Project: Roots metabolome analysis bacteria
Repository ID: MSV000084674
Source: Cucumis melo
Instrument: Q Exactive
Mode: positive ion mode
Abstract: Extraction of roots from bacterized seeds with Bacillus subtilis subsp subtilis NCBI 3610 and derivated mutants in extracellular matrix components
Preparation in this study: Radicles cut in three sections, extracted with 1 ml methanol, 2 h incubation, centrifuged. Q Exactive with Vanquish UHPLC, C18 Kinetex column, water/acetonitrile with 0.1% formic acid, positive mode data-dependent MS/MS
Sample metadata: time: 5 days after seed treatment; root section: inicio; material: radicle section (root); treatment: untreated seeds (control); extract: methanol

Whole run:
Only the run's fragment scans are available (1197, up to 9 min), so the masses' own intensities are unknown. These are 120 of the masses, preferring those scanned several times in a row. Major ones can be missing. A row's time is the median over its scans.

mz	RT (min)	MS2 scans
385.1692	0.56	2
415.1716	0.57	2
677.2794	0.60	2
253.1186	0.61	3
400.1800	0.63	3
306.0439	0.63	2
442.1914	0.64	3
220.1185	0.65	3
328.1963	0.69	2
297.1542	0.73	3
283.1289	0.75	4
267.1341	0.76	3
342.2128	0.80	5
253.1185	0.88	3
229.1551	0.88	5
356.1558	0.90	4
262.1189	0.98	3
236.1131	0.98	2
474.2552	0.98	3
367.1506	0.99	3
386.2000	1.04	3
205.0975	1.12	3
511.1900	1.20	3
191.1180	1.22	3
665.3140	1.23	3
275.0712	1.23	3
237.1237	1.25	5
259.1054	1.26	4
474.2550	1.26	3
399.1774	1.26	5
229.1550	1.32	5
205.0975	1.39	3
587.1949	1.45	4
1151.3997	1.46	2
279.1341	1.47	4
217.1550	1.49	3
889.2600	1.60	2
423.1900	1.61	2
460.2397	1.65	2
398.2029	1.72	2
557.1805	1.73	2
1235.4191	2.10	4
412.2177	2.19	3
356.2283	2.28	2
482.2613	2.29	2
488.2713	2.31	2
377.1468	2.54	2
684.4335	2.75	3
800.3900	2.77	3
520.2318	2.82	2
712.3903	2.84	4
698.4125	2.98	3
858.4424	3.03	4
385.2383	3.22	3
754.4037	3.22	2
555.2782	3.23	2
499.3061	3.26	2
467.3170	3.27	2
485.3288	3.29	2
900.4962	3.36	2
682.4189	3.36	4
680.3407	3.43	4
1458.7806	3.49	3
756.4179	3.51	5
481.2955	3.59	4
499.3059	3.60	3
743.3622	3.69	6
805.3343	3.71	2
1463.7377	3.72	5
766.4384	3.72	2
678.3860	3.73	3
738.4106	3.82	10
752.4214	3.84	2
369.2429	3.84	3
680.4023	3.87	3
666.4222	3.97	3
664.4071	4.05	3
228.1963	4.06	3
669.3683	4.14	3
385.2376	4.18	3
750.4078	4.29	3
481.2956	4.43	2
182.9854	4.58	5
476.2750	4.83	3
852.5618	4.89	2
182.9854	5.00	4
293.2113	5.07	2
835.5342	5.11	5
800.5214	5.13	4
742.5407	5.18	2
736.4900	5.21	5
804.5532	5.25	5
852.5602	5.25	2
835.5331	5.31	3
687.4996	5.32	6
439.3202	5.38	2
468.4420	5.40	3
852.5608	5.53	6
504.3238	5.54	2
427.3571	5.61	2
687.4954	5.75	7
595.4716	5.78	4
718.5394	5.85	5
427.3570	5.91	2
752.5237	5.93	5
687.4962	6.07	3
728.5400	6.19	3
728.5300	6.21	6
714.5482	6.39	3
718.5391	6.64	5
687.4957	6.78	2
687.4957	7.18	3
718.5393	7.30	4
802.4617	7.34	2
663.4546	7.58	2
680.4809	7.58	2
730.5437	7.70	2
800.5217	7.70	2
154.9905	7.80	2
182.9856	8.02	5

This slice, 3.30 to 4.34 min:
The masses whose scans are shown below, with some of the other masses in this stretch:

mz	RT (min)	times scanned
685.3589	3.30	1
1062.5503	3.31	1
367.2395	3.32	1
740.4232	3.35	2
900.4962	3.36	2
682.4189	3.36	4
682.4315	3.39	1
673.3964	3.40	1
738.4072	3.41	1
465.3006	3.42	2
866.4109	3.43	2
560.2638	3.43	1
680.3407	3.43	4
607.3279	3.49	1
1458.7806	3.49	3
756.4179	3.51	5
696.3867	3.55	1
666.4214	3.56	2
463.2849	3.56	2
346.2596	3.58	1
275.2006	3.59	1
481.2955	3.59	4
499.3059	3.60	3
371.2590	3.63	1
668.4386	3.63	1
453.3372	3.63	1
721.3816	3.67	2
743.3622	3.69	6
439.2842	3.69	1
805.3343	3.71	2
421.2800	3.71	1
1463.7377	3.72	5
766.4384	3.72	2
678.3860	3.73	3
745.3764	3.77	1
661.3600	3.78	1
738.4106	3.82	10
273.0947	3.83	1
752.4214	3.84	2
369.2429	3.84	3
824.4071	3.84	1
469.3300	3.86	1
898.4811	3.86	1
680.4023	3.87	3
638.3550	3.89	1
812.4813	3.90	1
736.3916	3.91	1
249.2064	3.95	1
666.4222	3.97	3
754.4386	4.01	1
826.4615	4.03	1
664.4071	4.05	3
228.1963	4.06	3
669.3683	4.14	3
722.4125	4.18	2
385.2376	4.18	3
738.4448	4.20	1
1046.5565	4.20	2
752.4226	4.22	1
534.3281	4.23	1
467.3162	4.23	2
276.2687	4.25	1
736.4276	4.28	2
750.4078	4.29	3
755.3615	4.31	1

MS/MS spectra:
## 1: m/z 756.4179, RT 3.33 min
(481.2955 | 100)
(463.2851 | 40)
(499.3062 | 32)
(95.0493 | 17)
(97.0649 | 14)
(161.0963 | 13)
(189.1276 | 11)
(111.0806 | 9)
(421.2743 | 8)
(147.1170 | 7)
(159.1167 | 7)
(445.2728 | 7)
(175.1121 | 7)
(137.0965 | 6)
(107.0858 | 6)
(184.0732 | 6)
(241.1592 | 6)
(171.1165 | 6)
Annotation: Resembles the [M+NH4]+ spectrum of Cucurbitacin B 2-O-beta-D-glucoside (CC(=O)OC(C)(C)C=CC(=O)C(C)(O)C1C(O)CC2(C)C3CC=C4C(CC(OC5OC(CO)C(O)C(O)C5O)C(=O)C4(C)C)C3(C)C(=O)CC12C, m/z 738.4059); the precursor differs by +H2O. (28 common, 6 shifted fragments) That gives C38H62NO14+. The scaffold is a hypothesis.
Peak assignments: 95.0493 C6H7O+ | 97.0649 C6H9O+ | 107.0858 C8H11+ | 111.0806 C7H11O+ | 137.0965 C9H13O+ | 147.1170 C11H15+ | 159.1167 C12H15+ | 161.0963 C11H13O+ | 171.1165 C13H15+ | 175.1121 C12H15O+ | 189.1276 C13H17O+ | 241.1592 C17H21O+ | 499.3062 C30H43O6+

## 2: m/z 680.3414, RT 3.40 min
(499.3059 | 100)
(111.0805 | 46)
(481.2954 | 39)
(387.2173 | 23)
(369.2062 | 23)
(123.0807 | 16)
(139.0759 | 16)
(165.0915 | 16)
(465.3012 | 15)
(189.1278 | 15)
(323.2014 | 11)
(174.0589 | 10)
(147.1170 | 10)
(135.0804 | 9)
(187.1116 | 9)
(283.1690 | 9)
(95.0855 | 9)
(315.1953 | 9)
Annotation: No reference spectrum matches. Formula candidates: C31H55NO13P+ 0.23; C36H51NNaO10+ 0.09. Small ions: 165.0915 C10H13O2+, 147.1170 C11H15+, 139.0759 C8H11O2+, 135.0804 C9H11O+, 123.0807 C8H11O+, 111.0805 C7H11O+, 95.0855 C7H11+.

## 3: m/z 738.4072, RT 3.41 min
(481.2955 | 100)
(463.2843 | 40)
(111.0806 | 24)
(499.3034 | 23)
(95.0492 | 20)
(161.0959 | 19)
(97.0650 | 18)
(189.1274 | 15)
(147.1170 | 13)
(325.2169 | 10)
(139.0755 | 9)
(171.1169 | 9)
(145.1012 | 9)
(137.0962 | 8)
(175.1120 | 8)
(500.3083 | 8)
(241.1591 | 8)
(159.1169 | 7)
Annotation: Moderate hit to Cucurbitacin B 2-O-beta-D-glucoside, CC12C(=O)CC3(C)C(C(C)(O)C(=O)C=CC(C)(C)OC(C)=O)C(O)CC3(C)C1CC=C1C2CC(OC2OC(CO)C(O)C(O)C2O)C(=O)C1(C)C; C38H56O13 as [M+NH4]+. The formula is firmer than the structure.
Peak assignments: 95.0492 C6H7O+ | 97.0650 C6H9O+ | 111.0806 C7H11O+ | 137.0962 C9H13O+ | 139.0755 C8H11O2+ | 145.1012 C11H13+ | 147.1170 C11H15+ | 159.1169 C12H15+ | 161.0959 C11H13O+ | 171.1169 C13H15+ | 175.1120 C12H15O+ | 189.1274 C13H17O+ | 241.1591 C17H21O+ | 325.2169 C22H29O2+ | 481.2955 C30H41O5+

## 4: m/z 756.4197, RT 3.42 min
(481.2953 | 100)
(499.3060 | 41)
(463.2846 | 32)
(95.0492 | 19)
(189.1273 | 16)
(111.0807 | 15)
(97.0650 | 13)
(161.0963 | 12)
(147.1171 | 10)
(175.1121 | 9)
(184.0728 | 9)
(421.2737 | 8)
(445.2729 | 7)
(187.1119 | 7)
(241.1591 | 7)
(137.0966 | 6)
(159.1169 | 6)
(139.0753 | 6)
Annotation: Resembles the [M+NH4]+ spectrum of Cucurbitacin B 2-O-beta-D-glucoside (CC(=O)OC(C)(C)C=CC(=O)C(C)(O)C1C(O)CC2(C)C3CC=C4C(CC(OC5OC(CO)C(O)C(O)C5O)C(=O)C4(C)C)C3(C)C(=O)CC12C, m/z 738.4059); the precursor differs by +H2O. (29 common, 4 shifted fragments) Ion formula C38H62NO14+. The formula is firmer than the structure.
Peak assignments: 95.0492 C6H7O+ | 97.0650 C6H9O+ | 111.0807 C7H11O+ | 137.0966 C9H13O+ | 139.0753 C8H11O2+ | 147.1171 C11H15+ | 159.1169 C12H15+ | 161.0963 C11H13O+ | 175.1121 C12H15O+ | 187.1119 C13H15O+ | 189.1273 C13H17O+ | 241.1591 C17H21O+ | 499.3060 C30H43O6+

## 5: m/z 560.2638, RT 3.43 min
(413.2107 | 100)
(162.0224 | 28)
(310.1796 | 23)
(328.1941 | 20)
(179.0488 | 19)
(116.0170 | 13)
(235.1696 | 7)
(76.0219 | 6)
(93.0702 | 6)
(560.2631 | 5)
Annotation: Likely formula C25H41N3O9S ([M+H]+, ion C25H42N3O9S+).
Peak assignments: 76.0219 C2H6NS+ | 93.0702 C7H9+ | 116.0170 C4H6NOS+ | 162.0224 C5H8NO3S+ | 235.1696 C15H23O2+ | 310.1796 C12H28N3O4S+ | 328.1941 C17H30NO3S+ | 413.2107 C20H33N2O5S+ | 560.2631 C25H42N3O9S+ precursor

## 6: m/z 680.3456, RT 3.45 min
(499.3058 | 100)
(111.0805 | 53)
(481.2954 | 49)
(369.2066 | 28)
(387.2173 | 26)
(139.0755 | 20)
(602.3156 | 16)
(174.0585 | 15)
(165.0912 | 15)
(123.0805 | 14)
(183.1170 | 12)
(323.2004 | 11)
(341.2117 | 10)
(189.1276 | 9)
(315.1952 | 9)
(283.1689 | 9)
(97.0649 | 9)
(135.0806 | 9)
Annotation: Ion formula probably C35H54NO10S+. Another ion of the same compound would help confirm this.
Peak assignments: 97.0649 C6H9O+ | 111.0805 C7H11O+ | 123.0805 C8H11O+ | 135.0806 C9H11O+ | 139.0755 C8H11O2+ | 165.0912 C10H13O2+ | 174.0585 C7H12NO2S+ | 183.1170 C14H15+ | 189.1276 C13H17O+ | 283.1689 C19H23O2+ | 315.1952 C20H27O3+ | 323.2004 C22H27O2+ | 341.2117 C22H29O3+ | 369.2066 C23H29O4+ | 387.2173 C23H31O5+ | 481.2954 C30H41O5+ | 499.3058 C30H43O6+ | 602.3156 C33H48NO7S+ (C2H6O3 lost)

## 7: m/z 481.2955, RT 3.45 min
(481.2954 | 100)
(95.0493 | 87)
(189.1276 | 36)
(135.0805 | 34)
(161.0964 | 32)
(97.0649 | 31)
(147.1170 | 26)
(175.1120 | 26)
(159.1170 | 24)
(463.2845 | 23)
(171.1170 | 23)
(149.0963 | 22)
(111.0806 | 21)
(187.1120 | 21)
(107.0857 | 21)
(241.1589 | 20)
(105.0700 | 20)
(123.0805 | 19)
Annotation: The ion is C30H41O5+.
Peak assignments: 95.0493 C6H7O+ | 97.0649 C6H9O+ | 105.0700 C8H9+ | 107.0857 C8H11+ | 111.0806 C7H11O+ | 123.0805 C8H11O+ | 135.0805 C9H11O+ | 147.1170 C11H15+ | 149.0963 C10H13O+ | 159.1170 C12H15+ | 161.0964 C11H13O+ | 171.1170 C13H15+ | 175.1120 C12H15O+ | 187.1120 C13H15O+ | 189.1276 C13H17O+ | 241.1589 C17H21O+ | 463.2845 C30H39O4+ (H2O lost) | 481.2954 C30H41O5+ precursor

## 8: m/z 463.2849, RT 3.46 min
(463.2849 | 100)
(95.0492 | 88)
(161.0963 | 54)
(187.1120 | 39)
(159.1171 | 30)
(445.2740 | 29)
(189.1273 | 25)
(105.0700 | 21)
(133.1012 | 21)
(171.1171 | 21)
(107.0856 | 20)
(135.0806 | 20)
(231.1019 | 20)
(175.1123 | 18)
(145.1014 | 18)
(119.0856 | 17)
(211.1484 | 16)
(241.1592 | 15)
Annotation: The ion is C30H39O4+.
Peak assignments: 95.0492 C6H7O+ | 105.0700 C8H9+ | 107.0856 C8H11+ | 119.0856 C9H11+ | 133.1012 C10H13+ | 135.0806 C9H11O+ | 145.1014 C11H13+ | 159.1171 C12H15+ | 161.0963 C11H13O+ | 171.1171 C13H15+ | 175.1123 C12H15O+ | 187.1120 C13H15O+ | 189.1273 C13H17O+ | 211.1484 C16H19+ | 231.1019 C14H15O3+ | 241.1592 C17H21O+ | 445.2740 C30H37O3+ (H2O lost) | 463.2849 C30H39O4+ precursor

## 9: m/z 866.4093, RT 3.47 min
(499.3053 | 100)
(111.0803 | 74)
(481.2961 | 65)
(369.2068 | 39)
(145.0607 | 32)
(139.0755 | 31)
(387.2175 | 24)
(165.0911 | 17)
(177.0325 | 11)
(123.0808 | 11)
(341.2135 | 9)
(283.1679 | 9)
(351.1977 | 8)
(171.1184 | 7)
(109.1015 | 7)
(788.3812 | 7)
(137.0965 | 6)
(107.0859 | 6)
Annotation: Ion formula probably C42H64N3O14S+.
Peak assignments: 107.0859 C8H11+ | 109.1015 C8H13+ | 111.0803 C7H11O+ | 123.0808 C8H11O+ | 137.0965 C9H13O+ | 139.0755 C8H11O2+ | 145.0607 C5H9N2O3+ | 165.0911 C10H13O2+ | 177.0325 C5H9N2O3S+ | 788.3812 C40H58N3O11S+ (C2H6O3 lost)
Structure candidates for C42H63N3O14S [M+H]+, most likely first: 0.15 CC(=O)OC(C)(C)C(CC(=O)C(C)(O)C1C(O)CC2(C)C3CC=C4C(CC(O)C(=O)C4(C)C)C3(C)C(=O)CC12C)SCC(NC(=O)CCC(N)C(=O)O)C(=O)NCC(=O)O (in silico) | 0.85 not listed

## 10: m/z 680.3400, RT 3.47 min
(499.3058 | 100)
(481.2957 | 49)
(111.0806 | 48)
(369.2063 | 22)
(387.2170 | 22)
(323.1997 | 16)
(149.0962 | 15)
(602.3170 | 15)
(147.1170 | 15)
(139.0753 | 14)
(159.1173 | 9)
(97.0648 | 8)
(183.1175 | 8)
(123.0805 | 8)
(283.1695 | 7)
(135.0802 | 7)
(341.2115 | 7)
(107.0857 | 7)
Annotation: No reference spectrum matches. Formula candidates: C31H55NO13P+ 0.13. Small ions: 159.1173 C12H15+, 149.0962 C10H13O+, 147.1170 C11H15+, 123.0805 C8H11O+, 111.0806 C7H11O+, 107.0857 C8H11+, 97.0648 C6H9O+.

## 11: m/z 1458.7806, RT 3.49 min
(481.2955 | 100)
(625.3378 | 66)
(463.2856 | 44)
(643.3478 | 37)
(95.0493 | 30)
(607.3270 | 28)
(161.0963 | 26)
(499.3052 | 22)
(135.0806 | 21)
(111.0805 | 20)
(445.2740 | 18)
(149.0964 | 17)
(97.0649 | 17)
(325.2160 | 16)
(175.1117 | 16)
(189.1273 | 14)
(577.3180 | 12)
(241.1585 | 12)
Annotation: Comes out with scan 3, and the two masses fit one molecule, C38H56O13, as [M+NH4]+ there and [2M+NH4]+ here. Tentatively Cucurbitacin B 2-O-beta-D-glucoside, CC(=O)OC(C)(C)C=CC(=O)C(C)(O)C1C(O)CC2(C)C3CC=C4C(CC(OC5OC(CO)C(O)C(O)C5O)C(=O)C4(C)C)C3(C)C(=O)CC12C or a related isomer (C38H56O13, [2M+NH4]+). Another ion of the same compound would help confirm this.
Peak assignments: 95.0493 C6H7O+ | 97.0649 C6H9O+ | 111.0805 C7H11O+ | 135.0806 C9H11O+ | 149.0964 C10H13O+ | 161.0963 C11H13O+ | 175.1117 C12H15O+ | 189.1273 C13H17O+ | 241.1585 C17H21O+ | 325.2160 C22H29O2+ | 445.2740 C30H37O3+ | 463.2856 C30H39O4+ | 481.2955 C30H41O5+ | 499.3052 C30H43O6+

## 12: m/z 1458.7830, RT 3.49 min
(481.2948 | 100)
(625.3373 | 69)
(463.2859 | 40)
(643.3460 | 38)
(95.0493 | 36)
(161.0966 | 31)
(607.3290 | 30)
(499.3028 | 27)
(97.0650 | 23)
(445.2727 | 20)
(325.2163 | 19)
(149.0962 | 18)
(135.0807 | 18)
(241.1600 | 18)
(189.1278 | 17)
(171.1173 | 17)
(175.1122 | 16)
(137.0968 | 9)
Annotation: Comes out with scan 3, and the two masses fit one molecule, C38H56O13, as [M+NH4]+ there and [2M+NH4]+ here. Tentatively Cucurbitacin B 2-O-beta-D-glucoside, CC(=O)OC(C)(C)C=CC(=O)C(C)(O)C1C(O)CC2(C)C3CC=C4C(CC(OC5OC(CO)C(O)C(O)C5O)C(=O)C4(C)C)C3(C)C(=O)CC12C or a related isomer (C38H56O13, [2M+NH4]+). Another ion of the same compound would help confirm this.
Peak assignments: 95.0493 C6H7O+ | 97.0650 C6H9O+ | 135.0807 C9H11O+ | 137.0968 C9H13O+ | 149.0962 C10H13O+ | 161.0966 C11H13O+ | 171.1173 C13H15+ | 175.1122 C12H15O+ | 189.1278 C13H17O+ | 325.2163 C22H29O2+ | 445.2727 C30H37O3+ | 463.2859 C30H39O4+ | 481.2948 C30H41O5+

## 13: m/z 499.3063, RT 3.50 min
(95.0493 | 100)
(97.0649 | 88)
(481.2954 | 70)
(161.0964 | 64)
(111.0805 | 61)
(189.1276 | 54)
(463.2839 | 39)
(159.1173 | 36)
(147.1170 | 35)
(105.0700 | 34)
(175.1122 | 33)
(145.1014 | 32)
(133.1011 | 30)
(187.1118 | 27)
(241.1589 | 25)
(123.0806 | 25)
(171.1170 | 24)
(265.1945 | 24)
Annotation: The ion is C30H43O6+.
Peak assignments: 95.0493 C6H7O+ | 97.0649 C6H9O+ | 105.0700 C8H9+ | 111.0805 C7H11O+ | 123.0806 C8H11O+ | 133.1011 C10H13+ | 145.1014 C11H13+ | 147.1170 C11H15+ | 159.1173 C12H15+ | 161.0964 C11H13O+ | 171.1170 C13H15+ | 175.1122 C12H15O+ | 187.1118 C13H15O+ | 189.1276 C13H17O+ | 241.1589 C17H21O+ | 265.1945 C20H25+ | 463.2839 C30H39O4+ (2 H2O lost) | 481.2954 C30H41O5+ (H2O lost)

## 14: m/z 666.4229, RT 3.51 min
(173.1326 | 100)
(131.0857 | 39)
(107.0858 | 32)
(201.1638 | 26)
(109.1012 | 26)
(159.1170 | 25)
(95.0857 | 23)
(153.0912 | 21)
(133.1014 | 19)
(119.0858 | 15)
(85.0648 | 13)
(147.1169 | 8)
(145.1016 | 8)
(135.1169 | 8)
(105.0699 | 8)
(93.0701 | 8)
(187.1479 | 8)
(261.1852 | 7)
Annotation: Likely formula C36H56O10 ([M+NH4]+, ion C36H60NO10+).
Peak assignments: 85.0648 C5H9O+ | 93.0701 C7H9+ | 95.0857 C7H11+ | 105.0699 C8H9+ | 107.0858 C8H11+ | 109.1012 C8H13+ | 119.0858 C9H11+ | 131.0857 C10H11+ | 133.1014 C10H13+ | 135.1169 C10H15+ | 145.1016 C11H13+ | 147.1169 C11H15+ | 153.0912 C9H13O2+ | 159.1170 C12H15+ | 173.1326 C13H17+ | 187.1479 C14H19+ | 201.1638 C15H21+ | 261.1852 C17H25O2+

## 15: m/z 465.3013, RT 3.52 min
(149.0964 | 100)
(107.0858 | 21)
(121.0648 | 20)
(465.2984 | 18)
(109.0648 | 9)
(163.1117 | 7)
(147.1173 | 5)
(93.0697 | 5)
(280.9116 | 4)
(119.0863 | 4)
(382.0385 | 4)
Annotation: Ion formula probably C30H41O4+. May be an in-source fragment.
Peak assignments: 93.0697 C7H9+ | 107.0858 C8H11+ | 109.0648 C7H9O+ | 119.0863 C9H11+ | 121.0648 C8H9O+ | 147.1173 C11H15+ | 149.0964 C10H13O+ | 163.1117 C11H15O+ | 465.2984 C30H41O4+ precursor

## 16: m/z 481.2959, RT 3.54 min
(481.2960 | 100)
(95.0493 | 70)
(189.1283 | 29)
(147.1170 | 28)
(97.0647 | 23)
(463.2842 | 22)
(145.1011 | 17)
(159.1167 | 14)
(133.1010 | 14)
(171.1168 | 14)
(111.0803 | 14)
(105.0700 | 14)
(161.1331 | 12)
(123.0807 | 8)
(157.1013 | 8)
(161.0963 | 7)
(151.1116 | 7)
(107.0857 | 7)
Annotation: The ion is C30H41O5+. Class: Steroids and steroid derivatives.
Peak assignments: 95.0493 C6H7O+ | 97.0647 C6H9O+ | 105.0700 C8H9+ | 107.0857 C8H11+ | 111.0803 C7H11O+ | 123.0807 C8H11O+ | 133.1010 C10H13+ | 145.1011 C11H13+ | 147.1170 C11H15+ | 151.1116 C10H15O+ | 157.1013 C12H13+ | 159.1167 C12H15+ | 161.0963 C11H13O+ | 161.1331 C12H17+ | 171.1168 C13H15+ | 189.1283 C13H17O+ | 463.2842 C30H39O4+ (H2O lost) | 481.2960 C30H41O5+ precursor

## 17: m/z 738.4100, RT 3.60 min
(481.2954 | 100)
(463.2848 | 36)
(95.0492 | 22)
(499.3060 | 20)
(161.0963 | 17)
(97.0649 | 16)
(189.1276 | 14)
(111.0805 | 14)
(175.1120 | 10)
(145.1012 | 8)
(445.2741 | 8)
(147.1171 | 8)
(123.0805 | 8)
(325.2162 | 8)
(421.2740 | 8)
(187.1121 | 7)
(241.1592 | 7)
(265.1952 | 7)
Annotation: C38H56O13, [M+NH4]+: Cucurbitacin B 2-O-beta-D-glucoside or an isomer (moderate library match). CC(=O)OC(C)(C)C=CC(=O)C(C)(O)C1C(O)CC2(C)C3CC=C4C(CC(OC5OC(CO)C(O)C(O)C5O)C(=O)C4(C)C)C3(C)C(=O)CC12C.
Peak assignments: 95.0492 C6H7O+ | 97.0649 C6H9O+ | 111.0805 C7H11O+ | 123.0805 C8H11O+ | 145.1012 C11H13+ | 147.1171 C11H15+ | 161.0963 C11H13O+ | 175.1120 C12H15O+ | 187.1121 C13H15O+ | 189.1276 C13H17O+ | 241.1592 C17H21O+ | 265.1952 C20H25+ | 325.2162 C22H29O2+ | 421.2740 C28H37O3+ | 481.2954 C30H41O5+

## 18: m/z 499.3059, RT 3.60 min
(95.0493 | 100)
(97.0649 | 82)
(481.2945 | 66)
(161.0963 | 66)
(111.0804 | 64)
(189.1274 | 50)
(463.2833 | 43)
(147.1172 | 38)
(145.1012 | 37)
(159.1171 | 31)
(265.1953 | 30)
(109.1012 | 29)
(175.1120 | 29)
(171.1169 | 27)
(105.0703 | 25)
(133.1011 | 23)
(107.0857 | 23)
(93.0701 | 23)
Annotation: The ion is C30H43O6+.
Peak assignments: 93.0701 C7H9+ | 95.0493 C6H7O+ | 97.0649 C6H9O+ | 105.0703 C8H9+ | 107.0857 C8H11+ | 109.1012 C8H13+ | 111.0804 C7H11O+ | 133.1011 C10H13+ | 145.1012 C11H13+ | 147.1172 C11H15+ | 159.1171 C12H15+ | 161.0963 C11H13O+ | 171.1169 C13H15+ | 175.1120 C12H15O+ | 189.1274 C13H17O+ | 265.1953 C20H25+ | 463.2833 C30H39O4+ (2 H2O lost) | 481.2945 C30H41O5+ (H2O lost)

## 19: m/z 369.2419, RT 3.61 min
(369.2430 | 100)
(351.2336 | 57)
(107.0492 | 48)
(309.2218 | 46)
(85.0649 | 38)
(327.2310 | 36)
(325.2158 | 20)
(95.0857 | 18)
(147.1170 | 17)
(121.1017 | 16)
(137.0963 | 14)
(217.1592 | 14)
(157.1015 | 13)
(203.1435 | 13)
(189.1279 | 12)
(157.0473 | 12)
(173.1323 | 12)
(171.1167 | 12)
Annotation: Ion formula probably C24H33O3+.
Peak assignments: 85.0649 C5H9O+ | 95.0857 C7H11+ | 107.0492 C7H7O+ | 121.1017 C9H13+ | 137.0963 C9H13O+ | 147.1170 C11H15+ | 157.1015 C12H13+ | 171.1167 C13H15+ | 173.1323 C13H17+ | 189.1279 C13H17O+ | 203.1435 C14H19O+ | 217.1592 C15H21O+ | 309.2218 C22H29O+ (C2H4O2 lost) | 325.2158 C22H29O2+ (C2H4O lost) | 327.2310 C22H31O2+ (C2H2O lost) | 351.2336 C24H31O2+ (H2O lost) | 369.2430 C24H33O3+ precursor

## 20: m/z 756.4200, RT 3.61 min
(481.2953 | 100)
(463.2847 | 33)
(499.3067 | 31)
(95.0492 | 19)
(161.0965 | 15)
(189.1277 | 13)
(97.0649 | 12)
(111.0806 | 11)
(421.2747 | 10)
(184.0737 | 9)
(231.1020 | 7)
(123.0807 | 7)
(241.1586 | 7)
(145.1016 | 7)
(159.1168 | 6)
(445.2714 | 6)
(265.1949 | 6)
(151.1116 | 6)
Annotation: Level 3: related to the [M+NH4]+ ion of Cucurbitacin B 2-O-beta-D-glucoside, CC(=O)OC(C)(C)C=CC(=O)C(C)(O)C1C(O)CC2(C)C3CC=C4C(CC(OC5OC(CO)C(O)C(O)C5O)C(=O)C4(C)C)C3(C)C(=O)CC12C, with +H2O (+18.0106 Da). 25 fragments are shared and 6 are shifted. That gives C38H62NO14+. The formula is firmer than the structure.
Peak assignments: 95.0492 C6H7O+ | 97.0649 C6H9O+ | 111.0806 C7H11O+ | 123.0807 C8H11O+ | 145.1016 C11H13+ | 151.1116 C10H15O+ | 159.1168 C12H15+ | 161.0965 C11H13O+ | 189.1277 C13H17O+ | 231.1020 C14H15O3+ | 241.1586 C17H21O+ | 499.3067 C30H43O6+

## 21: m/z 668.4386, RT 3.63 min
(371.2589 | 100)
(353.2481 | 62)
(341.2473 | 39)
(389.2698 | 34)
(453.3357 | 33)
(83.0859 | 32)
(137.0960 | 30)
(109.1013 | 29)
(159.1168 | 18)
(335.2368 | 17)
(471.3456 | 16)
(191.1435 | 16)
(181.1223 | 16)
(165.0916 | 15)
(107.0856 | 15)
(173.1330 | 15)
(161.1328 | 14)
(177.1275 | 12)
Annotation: Likely formula C36H58O10 ([M+NH4]+, ion C36H62NO10+).
Peak assignments: 83.0859 C6H11+ | 107.0856 C8H11+ | 109.1013 C8H13+ | 137.0960 C9H13O+ | 159.1168 C12H15+ | 161.1328 C12H17+ | 165.0916 C10H13O2+ | 173.1330 C13H17+ | 177.1275 C12H17O+ | 181.1223 C11H17O2+ | 191.1435 C13H19O+ | 335.2368 C24H31O+ | 341.2473 C23H33O2+ | 353.2481 C24H33O2+ | 371.2589 C24H35O3+ | 389.2698 C24H37O4+ | 471.3456 C30H47O4+

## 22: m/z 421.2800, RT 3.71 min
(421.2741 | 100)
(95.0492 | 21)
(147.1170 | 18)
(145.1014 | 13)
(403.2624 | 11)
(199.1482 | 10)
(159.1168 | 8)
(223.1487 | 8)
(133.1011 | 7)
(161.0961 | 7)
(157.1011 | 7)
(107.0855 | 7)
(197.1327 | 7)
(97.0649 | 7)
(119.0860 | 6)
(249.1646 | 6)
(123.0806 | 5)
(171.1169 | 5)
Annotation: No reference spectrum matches. Formula candidates: C21H41O8+ 0.62. If right, neutral C21H40O8, [M+H]+. If C21H41O8+: fragments: 223.1487 C17H19+, 199.1482 C15H19+, 197.1327 C15H17+, 171.1169 C13H15+, 161.0961 C11H13O+, 159.1168 C12H15+, 157.1011 C12H13+, 147.1170 C11H15+, 145.1014 C11H13+, 133.1011 C10H13+, 123.0806 C8H11O+, 119.0860 C9H11+, 107.0855 C8H11+, 97.0649 C6H9O+, 95.0492 C6H7O+.

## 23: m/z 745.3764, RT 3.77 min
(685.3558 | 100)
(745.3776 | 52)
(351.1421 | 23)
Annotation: [M+Na]+ of C38H58O13; probably Arvenin II, CC(=O)OC(C)(C)CCC(=O)C(C)(O)C1C(O)CC2(C)C3CC=C4C(CC(OC5OC(CO)C(O)C(O)C5O)C(=O)C4(C)C)C3(C)C(=O)CC12C or a near isomer.
Peak assignments: 351.1421 C16H24NaO7+ | 685.3558 C36H54NaO11+ (C2H4O2 lost) | 745.3776 C38H58NaO13+ precursor
Structure candidates for C38H58O13 [M+Na]+, most likely first: 0.45 Arvenin II, CC(=O)OC(C)(C)CCC(=O)C(C)(O)C1C(O)CC2(C)C3CC=C4C(CC(OC5OC(CO)C(O)C(O)C5O)C(=O)C4(C)C)C3(C)C(=O)CC12C | 0.55 not listed

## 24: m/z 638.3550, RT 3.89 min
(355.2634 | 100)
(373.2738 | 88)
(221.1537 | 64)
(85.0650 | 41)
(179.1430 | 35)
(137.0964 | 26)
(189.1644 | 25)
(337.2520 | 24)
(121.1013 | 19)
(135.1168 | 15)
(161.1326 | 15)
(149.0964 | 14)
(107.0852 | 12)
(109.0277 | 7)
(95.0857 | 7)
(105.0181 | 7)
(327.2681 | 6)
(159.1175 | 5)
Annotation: Ion formula probably C33H52NO11+.
Peak assignments: 85.0650 C5H9O+ | 95.0857 C7H11+ | 105.0181 C3H5O4+ | 107.0852 C8H11+ | 109.0277 C6H5O2+ | 121.1013 C9H13+ | 135.1168 C10H15+ | 137.0964 C9H13O+ | 149.0964 C10H13O+ | 159.1175 C12H15+ | 161.1326 C12H17+ | 179.1430 C12H19O+ | 189.1644 C14H21+ | 221.1537 C14H21O2+ | 327.2681 C23H35O+ | 337.2520 C24H33O+ | 355.2634 C24H35O2+ | 373.2738 C24H37O3+

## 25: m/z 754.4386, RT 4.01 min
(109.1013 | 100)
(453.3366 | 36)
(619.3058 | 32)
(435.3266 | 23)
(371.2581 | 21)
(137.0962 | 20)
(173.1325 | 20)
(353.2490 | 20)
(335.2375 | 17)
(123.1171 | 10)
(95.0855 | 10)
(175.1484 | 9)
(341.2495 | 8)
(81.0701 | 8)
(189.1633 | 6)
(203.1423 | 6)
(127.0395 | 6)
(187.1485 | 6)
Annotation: Likely formula C39H60O13 ([M+NH4]+, ion C39H64NO13+).
Peak assignments: 81.0701 C6H9+ | 95.0855 C7H11+ | 109.1013 C8H13+ | 123.1171 C9H15+ | 127.0395 C6H7O3+ | 137.0962 C9H13O+ | 173.1325 C13H17+ | 175.1484 C13H19+ | 187.1485 C14H19+ | 189.1633 C14H21+ | 203.1423 C14H19O+ | 335.2375 C24H31O+ | 353.2490 C24H33O2+ | 371.2581 C24H35O3+ | 435.3266 C30H43O2+ | 453.3366 C30H45O3+

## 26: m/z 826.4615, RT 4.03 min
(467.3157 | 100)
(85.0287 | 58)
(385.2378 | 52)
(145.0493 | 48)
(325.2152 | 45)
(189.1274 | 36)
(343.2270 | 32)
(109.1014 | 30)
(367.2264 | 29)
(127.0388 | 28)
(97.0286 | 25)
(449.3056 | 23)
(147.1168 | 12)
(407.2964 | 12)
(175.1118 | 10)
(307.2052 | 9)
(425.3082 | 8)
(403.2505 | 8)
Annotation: Likely formula C42H64O15 ([M+NH4]+, ion C42H68NO15+).
Peak assignments: 85.0287 C4H5O2+ | 97.0286 C5H5O2+ | 109.1014 C8H13+ | 127.0388 C6H7O3+ | 145.0493 C6H9O4+ | 147.1168 C11H15+ | 175.1118 C12H15O+ | 189.1274 C13H17O+ | 307.2052 C22H27O+ | 325.2152 C22H29O2+ | 343.2270 C22H31O3+ | 367.2264 C24H31O3+ | 385.2378 C24H33O4+ | 407.2964 C28H39O2+ | 449.3056 C30H41O3+ | 467.3157 C30H43O4+

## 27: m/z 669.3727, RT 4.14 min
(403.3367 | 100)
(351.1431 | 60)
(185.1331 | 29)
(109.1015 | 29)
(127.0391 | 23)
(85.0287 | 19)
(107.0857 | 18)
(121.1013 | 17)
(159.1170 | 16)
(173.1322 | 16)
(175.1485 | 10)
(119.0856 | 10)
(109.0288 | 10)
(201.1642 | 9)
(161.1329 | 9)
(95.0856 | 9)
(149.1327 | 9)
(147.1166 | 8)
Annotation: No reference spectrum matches. No confident formula. Small ions: 173.1322 C13H17+, 161.1329 C12H17+, 159.1170 C12H15+, 149.1327 C11H17+, 147.1166 C11H15+, 127.0391 C6H7O3+, 121.1013 C9H13+, 119.0856 C9H11+, 109.1015 C8H13+, 109.0288 C6H5O2+, 107.0857 C8H11+, 95.0856 C7H11+, 85.0287 C4H5O2+.

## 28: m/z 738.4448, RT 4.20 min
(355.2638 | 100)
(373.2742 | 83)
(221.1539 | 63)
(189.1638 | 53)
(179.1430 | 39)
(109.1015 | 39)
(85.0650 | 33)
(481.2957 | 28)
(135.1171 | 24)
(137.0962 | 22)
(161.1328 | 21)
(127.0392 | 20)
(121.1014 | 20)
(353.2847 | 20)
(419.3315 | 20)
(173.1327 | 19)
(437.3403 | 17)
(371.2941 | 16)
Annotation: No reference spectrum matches. Formula candidates: C39H64NO12+ 0.26. Small ions: 173.1327 C13H17+, 161.1328 C12H17+, 137.0962 C9H13O+, 135.1171 C10H15+, 127.0392 C6H7O3+, 121.1014 C9H13+, 109.1015 C8H13+, 85.0650 C5H9O+.

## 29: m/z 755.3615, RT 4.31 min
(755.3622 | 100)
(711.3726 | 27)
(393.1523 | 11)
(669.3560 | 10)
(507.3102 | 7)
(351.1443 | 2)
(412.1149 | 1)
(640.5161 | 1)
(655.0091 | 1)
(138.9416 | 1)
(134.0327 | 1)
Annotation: Likely formula C39H56O13 ([M+Na]+, ion C39H56NaO13+).
Peak assignments: 351.1443 C18H23O7+ | 393.1523 C18H26NaO8+ | 711.3726 C38H56NaO11+ (CO2 lost) | 755.3622 C39H56NaO13+ precursor
Structure candidates for C39H56O13 [M+Na]+, most likely first: 0.12 CC(C)=CC1CC(C)(O)C2C(CC3(C)C4CC=C5C(CC(OC6OC(COC(=O)CC(=O)O)C(O)C(O)C6O)C(=O)C5(C)C)C4(C)C(=O)CC23C)O1 (in silico) | 0.88 not listed

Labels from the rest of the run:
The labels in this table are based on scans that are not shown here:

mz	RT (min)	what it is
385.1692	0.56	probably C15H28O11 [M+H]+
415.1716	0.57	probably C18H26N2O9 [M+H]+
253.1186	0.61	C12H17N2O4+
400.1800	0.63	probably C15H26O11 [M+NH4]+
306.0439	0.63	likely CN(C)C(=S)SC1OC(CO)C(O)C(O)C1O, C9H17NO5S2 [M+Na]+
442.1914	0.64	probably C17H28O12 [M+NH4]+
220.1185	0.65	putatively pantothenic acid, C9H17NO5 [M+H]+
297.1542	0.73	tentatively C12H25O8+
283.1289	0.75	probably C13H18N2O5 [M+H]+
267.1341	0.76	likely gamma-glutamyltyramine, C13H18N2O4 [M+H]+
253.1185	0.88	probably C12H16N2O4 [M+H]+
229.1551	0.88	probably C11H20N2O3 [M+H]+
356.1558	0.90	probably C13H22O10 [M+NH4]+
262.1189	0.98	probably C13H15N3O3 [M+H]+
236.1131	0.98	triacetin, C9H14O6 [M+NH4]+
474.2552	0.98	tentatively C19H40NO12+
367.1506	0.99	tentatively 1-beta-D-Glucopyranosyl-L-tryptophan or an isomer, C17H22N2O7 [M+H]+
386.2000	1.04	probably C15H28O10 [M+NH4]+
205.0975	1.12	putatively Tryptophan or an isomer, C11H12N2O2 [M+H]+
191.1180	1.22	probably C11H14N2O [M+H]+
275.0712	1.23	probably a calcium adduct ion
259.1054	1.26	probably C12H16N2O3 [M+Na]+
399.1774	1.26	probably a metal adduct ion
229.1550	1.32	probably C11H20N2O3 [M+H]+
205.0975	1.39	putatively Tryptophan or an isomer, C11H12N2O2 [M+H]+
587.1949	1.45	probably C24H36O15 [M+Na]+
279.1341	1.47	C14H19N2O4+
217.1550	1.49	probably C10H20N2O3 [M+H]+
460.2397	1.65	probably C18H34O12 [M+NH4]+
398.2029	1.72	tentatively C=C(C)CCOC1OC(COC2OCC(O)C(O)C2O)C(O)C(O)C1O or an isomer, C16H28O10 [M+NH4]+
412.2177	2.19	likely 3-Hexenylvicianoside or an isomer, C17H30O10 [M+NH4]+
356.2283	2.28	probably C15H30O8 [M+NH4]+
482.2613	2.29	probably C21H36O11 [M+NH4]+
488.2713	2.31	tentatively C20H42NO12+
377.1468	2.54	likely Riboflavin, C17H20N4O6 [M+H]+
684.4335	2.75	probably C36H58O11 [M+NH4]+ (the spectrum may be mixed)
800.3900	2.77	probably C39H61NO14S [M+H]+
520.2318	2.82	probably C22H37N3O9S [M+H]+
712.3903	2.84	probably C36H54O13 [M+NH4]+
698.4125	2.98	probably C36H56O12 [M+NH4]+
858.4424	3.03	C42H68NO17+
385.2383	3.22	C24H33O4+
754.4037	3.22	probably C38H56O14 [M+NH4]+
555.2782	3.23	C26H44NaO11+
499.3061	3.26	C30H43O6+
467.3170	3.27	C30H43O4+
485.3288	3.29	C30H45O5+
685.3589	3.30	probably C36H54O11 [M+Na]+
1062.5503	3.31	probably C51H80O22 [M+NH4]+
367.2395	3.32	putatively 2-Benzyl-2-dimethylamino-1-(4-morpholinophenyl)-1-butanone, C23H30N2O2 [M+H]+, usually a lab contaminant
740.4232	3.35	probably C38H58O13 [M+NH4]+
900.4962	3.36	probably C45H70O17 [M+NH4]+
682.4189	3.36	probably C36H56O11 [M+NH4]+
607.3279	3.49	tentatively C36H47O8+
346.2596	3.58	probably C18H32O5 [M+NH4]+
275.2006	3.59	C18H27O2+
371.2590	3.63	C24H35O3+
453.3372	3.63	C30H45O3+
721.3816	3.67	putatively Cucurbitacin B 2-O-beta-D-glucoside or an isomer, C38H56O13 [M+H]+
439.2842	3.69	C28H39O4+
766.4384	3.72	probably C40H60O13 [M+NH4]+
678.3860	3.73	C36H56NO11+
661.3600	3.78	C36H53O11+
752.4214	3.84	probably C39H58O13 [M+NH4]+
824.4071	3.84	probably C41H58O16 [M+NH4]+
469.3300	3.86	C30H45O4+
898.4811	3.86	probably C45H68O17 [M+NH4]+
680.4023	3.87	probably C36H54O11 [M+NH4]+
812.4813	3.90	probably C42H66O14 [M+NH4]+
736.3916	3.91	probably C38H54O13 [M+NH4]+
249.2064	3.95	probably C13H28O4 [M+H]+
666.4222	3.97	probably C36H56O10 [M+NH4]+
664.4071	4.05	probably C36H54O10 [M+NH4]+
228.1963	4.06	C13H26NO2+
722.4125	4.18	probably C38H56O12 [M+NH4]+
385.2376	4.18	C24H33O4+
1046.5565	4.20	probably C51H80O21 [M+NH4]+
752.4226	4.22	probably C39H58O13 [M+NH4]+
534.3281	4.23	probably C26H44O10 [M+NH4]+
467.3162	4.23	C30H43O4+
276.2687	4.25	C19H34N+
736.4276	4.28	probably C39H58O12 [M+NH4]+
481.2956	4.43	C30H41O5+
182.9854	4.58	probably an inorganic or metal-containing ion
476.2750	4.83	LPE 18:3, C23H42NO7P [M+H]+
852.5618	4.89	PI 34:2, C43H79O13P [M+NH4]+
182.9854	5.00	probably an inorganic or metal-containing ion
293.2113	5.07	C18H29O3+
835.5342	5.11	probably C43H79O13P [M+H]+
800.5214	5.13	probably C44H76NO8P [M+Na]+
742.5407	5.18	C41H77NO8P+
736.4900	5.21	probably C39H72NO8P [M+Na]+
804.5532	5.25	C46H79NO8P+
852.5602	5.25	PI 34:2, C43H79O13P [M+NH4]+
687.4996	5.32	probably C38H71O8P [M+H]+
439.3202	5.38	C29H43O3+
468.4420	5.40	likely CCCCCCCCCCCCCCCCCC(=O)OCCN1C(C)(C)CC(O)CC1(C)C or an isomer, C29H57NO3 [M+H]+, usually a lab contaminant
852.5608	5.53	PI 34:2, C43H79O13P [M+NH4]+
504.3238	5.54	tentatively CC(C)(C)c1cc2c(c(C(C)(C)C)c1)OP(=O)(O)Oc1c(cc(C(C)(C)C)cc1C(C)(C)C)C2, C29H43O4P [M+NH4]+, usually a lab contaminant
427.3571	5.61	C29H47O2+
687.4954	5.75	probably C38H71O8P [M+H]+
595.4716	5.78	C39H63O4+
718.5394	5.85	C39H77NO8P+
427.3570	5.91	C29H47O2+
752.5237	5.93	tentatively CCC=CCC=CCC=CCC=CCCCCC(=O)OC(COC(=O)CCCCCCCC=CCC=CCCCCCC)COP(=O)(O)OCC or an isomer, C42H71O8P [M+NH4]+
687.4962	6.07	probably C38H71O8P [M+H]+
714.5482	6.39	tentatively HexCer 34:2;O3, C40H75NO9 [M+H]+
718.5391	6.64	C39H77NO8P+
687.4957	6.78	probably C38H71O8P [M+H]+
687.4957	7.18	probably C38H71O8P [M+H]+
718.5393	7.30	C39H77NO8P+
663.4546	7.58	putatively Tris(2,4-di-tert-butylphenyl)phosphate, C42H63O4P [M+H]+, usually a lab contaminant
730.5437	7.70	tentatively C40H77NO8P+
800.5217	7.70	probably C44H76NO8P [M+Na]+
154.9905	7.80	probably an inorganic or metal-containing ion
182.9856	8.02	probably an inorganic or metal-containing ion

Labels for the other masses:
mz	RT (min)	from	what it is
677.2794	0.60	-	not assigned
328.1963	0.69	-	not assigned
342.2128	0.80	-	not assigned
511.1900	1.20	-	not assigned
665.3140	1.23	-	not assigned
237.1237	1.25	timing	probably [M+H]+ of the molecule that gives 259.1054 (C12H16N2O3)
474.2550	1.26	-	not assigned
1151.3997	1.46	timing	probably [2M+Na]+ of the molecule that gives 587.1949 (C24H36O15)
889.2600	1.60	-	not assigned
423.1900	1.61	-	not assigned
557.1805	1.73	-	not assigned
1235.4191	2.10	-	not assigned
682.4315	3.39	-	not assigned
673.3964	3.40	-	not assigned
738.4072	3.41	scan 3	tentatively Cucurbitacin B 2-O-beta-D-glucoside or an isomer, C38H56O13 [M+NH4]+
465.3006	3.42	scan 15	tentatively C30H41O4+
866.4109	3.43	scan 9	tentatively C42H64N3O14S+
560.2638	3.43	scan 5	probably C25H41N3O9S [M+H]+
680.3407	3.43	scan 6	tentatively C35H54NO10S+
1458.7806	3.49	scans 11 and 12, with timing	probably [2M+NH4]+ of the molecule that gives 738.4072 (tentatively Cucurbitacin B 2-O-beta-D-glucoside or an isomer)
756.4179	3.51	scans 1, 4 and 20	C38H62NO14+
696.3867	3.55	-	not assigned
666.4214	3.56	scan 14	probably C36H56O10 [M+NH4]+
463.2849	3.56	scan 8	C30H39O4+
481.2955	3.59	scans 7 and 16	C30H41O5+
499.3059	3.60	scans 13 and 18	C30H43O6+
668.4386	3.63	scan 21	probably C36H58O10 [M+NH4]+
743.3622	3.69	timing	probably [M+Na]+ of the molecule that gives 721.3816 (putatively Cucurbitacin B 2-O-beta-D-glucoside or an isomer)
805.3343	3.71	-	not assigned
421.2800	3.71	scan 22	not assigned
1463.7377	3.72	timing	probably [2M+Na]+ of the molecule that gives 721.3816 (putatively Cucurbitacin B 2-O-beta-D-glucoside or an isomer)
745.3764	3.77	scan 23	likely Arvenin II or an isomer, C38H58O13 [M+Na]+
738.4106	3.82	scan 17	tentatively Cucurbitacin B 2-O-beta-D-glucoside or an isomer, C38H56O13 [M+NH4]+
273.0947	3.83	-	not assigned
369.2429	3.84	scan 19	tentatively C24H33O3+
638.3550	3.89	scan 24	tentatively C33H52NO11+
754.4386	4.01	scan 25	probably C39H60O13 [M+NH4]+
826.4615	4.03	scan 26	probably C42H64O15 [M+NH4]+
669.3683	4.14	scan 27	not assigned
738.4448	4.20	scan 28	not assigned
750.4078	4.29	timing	probably [M+NH4]+ of the molecule that gives 755.3615 (C39H56O13)
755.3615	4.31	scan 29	probably C39H56O13 [M+Na]+
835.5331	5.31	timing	probably [M+H]+ of the molecule that gives 852.5602 (PI 34:2)
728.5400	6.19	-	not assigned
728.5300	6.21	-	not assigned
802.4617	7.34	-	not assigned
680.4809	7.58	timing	probably [M+NH4]+ of the molecule that gives 663.4546 (putatively Tris(2,4-di-tert-butylphenyl)phosphate), usually a lab contaminant

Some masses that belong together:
- At 1.26 min, 2 masses probably come from one molecule, C12H16N2O3: 259.1054 [M+Na]+ and 237.1237 [M+H]+.
- At 1.45 min, 2 masses probably come from one molecule, C24H36O15: 587.1949 [M+Na]+ and 1151.3997 [2M+Na]+.
- At 3.41 min, 2 masses probably come from one molecule, tentatively Cucurbitacin B 2-O-beta-D-glucoside or an isomer (C38H56O13): 738.4072 [M+NH4]+ and 1458.7806 [2M+NH4]+.
- At 3.67 min, 3 masses probably come from one molecule, putatively Cucurbitacin B 2-O-beta-D-glucoside or an isomer (C38H56O13): 721.3816 [M+H]+, 743.3622 [M+Na]+ and 1463.7377 [2M+Na]+.
- At 4.31 min, 2 masses probably come from one molecule, C39H56O13: 755.3615 [M+Na]+ and 750.4078 [M+NH4]+.
- At 5.25 min, 2 masses probably come from one molecule, PI 34:2 (C43H79O13P): 852.5602 [M+NH4]+ and 835.5331 [M+H]+.
- At 7.58 min, 2 masses probably come from one molecule, putatively Tris(2,4-di-tert-butylphenyl)phosphate (C42H63O4P), usually a lab contaminant: 663.4546 [M+H]+ and 680.4809 [M+NH4]+.